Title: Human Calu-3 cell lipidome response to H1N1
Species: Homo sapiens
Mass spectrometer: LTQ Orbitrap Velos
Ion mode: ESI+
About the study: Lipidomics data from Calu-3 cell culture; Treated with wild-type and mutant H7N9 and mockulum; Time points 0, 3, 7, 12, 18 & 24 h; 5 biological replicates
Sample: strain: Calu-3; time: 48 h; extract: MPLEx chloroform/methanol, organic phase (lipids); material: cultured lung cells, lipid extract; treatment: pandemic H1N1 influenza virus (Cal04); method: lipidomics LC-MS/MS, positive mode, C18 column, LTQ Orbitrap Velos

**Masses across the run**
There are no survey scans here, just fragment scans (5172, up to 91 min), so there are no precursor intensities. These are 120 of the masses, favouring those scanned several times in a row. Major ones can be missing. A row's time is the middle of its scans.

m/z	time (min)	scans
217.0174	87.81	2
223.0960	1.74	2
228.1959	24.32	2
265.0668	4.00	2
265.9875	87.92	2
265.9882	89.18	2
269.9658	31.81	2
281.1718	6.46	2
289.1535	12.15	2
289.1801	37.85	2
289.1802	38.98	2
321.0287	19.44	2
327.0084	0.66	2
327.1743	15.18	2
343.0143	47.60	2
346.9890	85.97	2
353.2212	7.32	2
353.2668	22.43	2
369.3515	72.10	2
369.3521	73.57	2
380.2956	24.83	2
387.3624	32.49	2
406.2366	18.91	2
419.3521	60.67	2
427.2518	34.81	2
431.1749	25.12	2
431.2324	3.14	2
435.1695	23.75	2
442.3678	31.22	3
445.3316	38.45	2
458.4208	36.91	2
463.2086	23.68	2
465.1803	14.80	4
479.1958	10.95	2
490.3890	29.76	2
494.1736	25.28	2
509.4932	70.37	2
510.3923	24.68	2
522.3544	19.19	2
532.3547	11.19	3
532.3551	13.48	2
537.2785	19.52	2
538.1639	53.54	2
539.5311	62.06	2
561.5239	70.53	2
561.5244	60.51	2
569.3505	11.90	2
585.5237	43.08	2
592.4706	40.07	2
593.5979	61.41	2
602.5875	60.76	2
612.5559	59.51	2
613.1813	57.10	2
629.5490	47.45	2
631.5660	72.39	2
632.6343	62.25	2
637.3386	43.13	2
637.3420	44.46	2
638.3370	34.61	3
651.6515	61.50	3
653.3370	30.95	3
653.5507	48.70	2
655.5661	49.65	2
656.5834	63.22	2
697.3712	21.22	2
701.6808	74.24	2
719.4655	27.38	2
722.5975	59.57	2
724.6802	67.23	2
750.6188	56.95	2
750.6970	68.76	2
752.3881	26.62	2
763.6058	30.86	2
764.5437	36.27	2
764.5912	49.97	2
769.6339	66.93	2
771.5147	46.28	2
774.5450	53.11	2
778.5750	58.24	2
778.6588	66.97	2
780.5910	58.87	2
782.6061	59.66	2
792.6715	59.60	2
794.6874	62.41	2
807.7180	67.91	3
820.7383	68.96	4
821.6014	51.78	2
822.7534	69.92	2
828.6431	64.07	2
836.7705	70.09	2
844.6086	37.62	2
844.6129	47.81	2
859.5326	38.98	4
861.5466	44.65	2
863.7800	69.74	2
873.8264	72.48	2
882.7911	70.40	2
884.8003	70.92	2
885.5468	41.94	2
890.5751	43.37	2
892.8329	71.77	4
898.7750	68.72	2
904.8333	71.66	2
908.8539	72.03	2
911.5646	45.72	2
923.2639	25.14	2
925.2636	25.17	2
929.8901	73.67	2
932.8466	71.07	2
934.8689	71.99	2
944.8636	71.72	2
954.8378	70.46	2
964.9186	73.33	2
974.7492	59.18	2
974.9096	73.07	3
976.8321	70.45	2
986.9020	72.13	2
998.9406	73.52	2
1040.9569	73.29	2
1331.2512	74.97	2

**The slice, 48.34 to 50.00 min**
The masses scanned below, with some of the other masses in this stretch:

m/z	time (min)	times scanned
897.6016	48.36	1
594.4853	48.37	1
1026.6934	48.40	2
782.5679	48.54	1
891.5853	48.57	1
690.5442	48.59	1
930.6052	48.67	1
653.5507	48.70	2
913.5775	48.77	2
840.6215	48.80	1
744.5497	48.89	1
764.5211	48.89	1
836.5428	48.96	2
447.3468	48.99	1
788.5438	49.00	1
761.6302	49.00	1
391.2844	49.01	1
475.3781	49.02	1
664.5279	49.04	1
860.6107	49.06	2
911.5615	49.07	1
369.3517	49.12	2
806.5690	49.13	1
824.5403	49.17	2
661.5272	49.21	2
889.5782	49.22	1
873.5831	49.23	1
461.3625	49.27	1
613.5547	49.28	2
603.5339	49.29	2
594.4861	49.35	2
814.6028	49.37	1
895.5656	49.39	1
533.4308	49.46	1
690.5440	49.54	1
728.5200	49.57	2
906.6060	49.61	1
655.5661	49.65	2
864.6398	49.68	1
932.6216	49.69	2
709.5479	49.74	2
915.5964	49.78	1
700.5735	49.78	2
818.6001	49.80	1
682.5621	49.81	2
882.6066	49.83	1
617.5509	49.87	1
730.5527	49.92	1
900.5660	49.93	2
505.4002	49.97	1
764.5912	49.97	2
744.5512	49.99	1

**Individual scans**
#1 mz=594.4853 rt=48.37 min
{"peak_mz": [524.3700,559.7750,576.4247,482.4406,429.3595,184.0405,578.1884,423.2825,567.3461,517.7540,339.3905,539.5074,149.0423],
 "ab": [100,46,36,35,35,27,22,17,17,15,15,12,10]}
Composition C32H69NO6P+; not identified further. A better scan would help confirm this.

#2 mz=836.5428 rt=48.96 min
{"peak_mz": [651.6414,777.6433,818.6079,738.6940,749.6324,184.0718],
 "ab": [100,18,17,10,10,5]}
Best ion formula, uncertain: C46H79NO10P+. A better scan would help confirm this. Some main peaks are unassigned, so the spectrum may be mixed.

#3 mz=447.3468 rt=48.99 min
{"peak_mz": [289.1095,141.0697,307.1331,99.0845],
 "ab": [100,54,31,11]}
Best ion formula, uncertain: C28H47O4+. Some main peaks are unassigned, so the spectrum may be mixed.

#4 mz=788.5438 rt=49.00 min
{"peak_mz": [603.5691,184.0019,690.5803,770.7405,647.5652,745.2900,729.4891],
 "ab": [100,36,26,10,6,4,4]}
Best ion formula, uncertain: C42H79NO10P+. Likely class: Glycerophospholipids.
Fragment ions:
  603.5691 C40H75O3+

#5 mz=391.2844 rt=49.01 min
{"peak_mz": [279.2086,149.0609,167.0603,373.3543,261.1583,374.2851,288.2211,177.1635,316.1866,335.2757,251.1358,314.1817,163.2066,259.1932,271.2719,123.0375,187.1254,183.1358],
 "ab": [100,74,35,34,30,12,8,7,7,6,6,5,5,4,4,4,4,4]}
Best ion formula, uncertain: C24H39O4+. A better scan would help confirm this.

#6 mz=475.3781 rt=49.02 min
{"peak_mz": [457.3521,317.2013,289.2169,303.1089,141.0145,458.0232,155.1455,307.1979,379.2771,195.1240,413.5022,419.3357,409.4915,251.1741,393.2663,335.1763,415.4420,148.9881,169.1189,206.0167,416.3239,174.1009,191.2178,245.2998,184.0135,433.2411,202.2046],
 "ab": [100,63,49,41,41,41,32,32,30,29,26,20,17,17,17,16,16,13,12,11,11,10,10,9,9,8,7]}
Best ion formula, uncertain: C30H51O4+. A better scan would help confirm this.

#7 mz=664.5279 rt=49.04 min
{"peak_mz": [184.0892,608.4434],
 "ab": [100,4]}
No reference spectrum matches. Candidate ion formulas, none certain: C43H70NO4+ 0.16.

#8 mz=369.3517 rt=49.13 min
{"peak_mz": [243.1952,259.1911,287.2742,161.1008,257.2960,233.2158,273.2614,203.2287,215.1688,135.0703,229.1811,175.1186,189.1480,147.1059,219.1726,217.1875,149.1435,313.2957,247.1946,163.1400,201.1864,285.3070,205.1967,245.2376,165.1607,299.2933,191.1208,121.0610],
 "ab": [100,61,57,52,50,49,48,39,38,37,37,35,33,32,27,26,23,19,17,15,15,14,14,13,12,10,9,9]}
Composition C27H45+; not identified further. A better scan would help confirm this. Some main peaks are unassigned, so the spectrum may be mixed.

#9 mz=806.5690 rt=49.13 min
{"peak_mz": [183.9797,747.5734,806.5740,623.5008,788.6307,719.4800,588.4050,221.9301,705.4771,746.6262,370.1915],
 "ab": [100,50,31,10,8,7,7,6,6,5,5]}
Best ion formula, uncertain: C46H81NO8P+. A better scan would help confirm this.
Fragment ions:
  588.4050 C31H59NO7P+
  806.5740 precursor

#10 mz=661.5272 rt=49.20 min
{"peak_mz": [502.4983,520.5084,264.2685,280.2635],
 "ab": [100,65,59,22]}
Likely the lipid PE-Cer 34:1;O2 (C36H73N2O6P, [M+H]+).
Fragment ions:
  264.2685 C18H34N+
  280.2635 C18H34NO+
  502.4983 C34H64NO+
  520.5084 C34H66NO2+

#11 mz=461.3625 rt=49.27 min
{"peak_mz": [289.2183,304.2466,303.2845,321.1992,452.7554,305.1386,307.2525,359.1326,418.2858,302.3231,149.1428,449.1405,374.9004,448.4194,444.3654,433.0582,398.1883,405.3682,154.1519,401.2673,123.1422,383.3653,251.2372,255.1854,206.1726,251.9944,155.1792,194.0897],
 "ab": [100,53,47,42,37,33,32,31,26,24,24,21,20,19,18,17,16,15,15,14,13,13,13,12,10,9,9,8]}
Composition C29H49O4+; not identified further. A better scan would help confirm this.

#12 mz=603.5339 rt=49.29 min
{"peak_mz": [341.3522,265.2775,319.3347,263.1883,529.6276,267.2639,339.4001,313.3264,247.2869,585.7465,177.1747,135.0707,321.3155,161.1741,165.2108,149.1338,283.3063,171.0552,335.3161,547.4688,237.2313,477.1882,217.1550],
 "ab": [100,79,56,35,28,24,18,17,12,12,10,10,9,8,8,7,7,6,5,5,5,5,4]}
Composition C39H71O4+; not identified further. A better scan would help confirm this.

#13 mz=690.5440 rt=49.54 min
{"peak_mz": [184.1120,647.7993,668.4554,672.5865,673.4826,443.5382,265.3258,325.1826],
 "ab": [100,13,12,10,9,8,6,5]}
Best ion formula, uncertain: C38H77NO7P+.
Fragment ions:
  184.1120 C13H14N+

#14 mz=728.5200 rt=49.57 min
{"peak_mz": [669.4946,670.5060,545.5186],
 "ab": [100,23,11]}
Composition C38H76NNaO8P+; not identified further. A better scan would help confirm this. Some main peaks are unassigned, so the spectrum may be mixed.

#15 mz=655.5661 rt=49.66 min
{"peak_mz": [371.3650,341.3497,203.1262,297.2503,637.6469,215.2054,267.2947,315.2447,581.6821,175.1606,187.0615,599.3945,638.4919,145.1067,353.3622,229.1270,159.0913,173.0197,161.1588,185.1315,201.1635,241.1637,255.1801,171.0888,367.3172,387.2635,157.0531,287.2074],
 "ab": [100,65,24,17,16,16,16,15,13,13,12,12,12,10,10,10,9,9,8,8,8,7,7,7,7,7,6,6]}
Composition C43H75O4+; not identified further. A better scan would help confirm this.

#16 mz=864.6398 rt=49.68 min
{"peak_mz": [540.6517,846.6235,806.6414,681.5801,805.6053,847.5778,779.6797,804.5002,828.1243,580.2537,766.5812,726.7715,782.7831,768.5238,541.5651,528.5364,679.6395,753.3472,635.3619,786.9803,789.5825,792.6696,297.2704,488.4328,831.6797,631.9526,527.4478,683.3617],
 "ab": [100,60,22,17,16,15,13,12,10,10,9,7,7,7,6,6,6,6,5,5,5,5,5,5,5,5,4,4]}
Best ion formula, uncertain: C46H90NO13+. A better scan would help confirm this.

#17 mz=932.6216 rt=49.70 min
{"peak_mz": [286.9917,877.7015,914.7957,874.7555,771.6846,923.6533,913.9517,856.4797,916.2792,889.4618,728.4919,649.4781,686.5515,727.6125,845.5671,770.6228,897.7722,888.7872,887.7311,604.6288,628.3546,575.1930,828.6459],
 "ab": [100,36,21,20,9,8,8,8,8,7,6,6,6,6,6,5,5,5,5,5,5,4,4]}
Best ion formula, uncertain: C49H91NO13P+.
Fragment ions:
  286.9917 C9H5NO10+•
  649.4781 C35H70O8P+
  727.6125 C47H84O3P+

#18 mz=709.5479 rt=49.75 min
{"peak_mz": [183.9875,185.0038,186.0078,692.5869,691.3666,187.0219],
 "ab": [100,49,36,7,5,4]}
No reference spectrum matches. Candidate ion formulas, none certain: C37H78N2O8P+ 0.15.

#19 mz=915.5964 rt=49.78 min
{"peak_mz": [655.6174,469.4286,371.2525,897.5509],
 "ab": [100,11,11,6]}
C49H88O13P+; most likely C49H87O13P as [M+H]+. No structure assigned. A better scan would help confirm this.

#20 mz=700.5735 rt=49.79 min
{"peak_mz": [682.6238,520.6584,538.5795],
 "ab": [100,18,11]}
Composition C40H78NO8+; not identified further. A better scan would help confirm this. Some main peaks are unassigned, so the spectrum may be mixed.

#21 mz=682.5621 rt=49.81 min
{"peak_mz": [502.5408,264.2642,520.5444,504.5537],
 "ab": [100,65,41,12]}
Composition C40H76NO7+; not identified further. A better scan would help confirm this.

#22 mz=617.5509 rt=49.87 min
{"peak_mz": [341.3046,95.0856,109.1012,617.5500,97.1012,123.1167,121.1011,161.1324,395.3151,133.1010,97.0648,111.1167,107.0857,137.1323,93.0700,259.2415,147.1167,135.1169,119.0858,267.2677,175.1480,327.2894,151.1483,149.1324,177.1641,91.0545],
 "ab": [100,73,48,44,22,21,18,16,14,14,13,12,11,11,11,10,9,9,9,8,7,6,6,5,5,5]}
Best ion formula, uncertain: C40H73O4+.
Fragment ions:
  91.0545 C7H7+
  93.0700 C7H9+
  95.0856 C7H11+
  97.0648 C6H9O+
  97.1012 C7H13+
  107.0857 C8H11+
  109.1012 C8H13+
  111.1167 C8H15+
  119.0858 C9H11+
  121.1011 C9H13+
  123.1167 C9H15+
  133.1010 C10H13+
  135.1169 C10H15+
  137.1323 C10H17+
  147.1167 C11H15+
  149.1324 C11H17+
  151.1483 C11H19+
  161.1324 C12H17+
  175.1480 C13H19+
  177.1641 C13H21+
  259.2415 C19H31+
  267.2677 C18H35O+
  327.2894 C20H39O3+
  341.3046 C21H41O3+
  395.3151 C24H43O4+
  617.5500 precursor

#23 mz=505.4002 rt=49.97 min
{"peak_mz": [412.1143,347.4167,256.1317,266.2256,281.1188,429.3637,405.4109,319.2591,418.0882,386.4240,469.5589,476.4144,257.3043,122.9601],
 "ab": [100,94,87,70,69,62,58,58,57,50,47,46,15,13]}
Best ion formula, uncertain: C30H53N2O4+. A better scan would help confirm this.

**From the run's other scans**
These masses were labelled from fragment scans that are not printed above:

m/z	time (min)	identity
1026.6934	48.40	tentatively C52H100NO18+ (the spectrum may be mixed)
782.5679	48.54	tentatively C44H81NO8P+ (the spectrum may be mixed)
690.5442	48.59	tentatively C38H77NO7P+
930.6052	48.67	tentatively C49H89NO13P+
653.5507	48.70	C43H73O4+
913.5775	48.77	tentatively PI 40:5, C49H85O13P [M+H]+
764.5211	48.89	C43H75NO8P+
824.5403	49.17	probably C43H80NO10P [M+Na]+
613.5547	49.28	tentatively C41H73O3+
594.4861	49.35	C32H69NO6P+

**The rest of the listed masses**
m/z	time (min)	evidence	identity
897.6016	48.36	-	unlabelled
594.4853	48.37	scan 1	probably C32H69NO6P+
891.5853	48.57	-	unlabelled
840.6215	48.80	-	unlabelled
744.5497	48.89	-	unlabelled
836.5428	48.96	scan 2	tentatively C46H79NO10P+ (the spectrum may be mixed)
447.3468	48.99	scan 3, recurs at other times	tentatively C28H47O4+ (the spectrum may be mixed) (perhaps background, or a peak's tail)
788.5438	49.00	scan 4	tentatively C42H79NO10P+
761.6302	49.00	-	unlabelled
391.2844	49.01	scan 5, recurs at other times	tentatively C24H39O4+ (perhaps background, or a peak's tail)
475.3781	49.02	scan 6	tentatively C30H51O4+
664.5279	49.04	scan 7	unlabelled
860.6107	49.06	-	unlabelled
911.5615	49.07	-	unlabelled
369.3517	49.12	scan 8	probably C27H45+ (the spectrum may be mixed)
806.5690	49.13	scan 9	tentatively C46H81NO8P+
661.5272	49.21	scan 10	likely PE-Cer 34:1;O2, C36H73N2O6P [M+H]+
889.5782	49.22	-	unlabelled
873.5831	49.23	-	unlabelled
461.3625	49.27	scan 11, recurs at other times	probably C29H49O4+ (perhaps background, or a peak's tail)
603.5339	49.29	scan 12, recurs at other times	probably C39H71O4+ (perhaps background, or a peak's tail)
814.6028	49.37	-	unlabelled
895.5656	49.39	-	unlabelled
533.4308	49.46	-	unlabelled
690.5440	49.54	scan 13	tentatively C38H77NO7P+
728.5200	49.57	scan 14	probably C38H76NNaO8P+ (the spectrum may be mixed)
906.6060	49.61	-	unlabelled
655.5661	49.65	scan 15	probably C43H75O4+
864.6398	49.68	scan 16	tentatively C46H90NO13+
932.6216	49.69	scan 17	tentatively C49H91NO13P+
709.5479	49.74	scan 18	unlabelled
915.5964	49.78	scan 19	probably C49H87O13P [M+H]+
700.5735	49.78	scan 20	probably C40H78NO8+ (the spectrum may be mixed)
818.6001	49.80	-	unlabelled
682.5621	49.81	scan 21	probably C40H76NO7+
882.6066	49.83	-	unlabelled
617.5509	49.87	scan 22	tentatively C40H73O4+
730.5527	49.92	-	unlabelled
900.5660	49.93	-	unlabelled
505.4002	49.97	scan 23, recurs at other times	tentatively C30H53N2O4+ (perhaps background, or a peak's tail)
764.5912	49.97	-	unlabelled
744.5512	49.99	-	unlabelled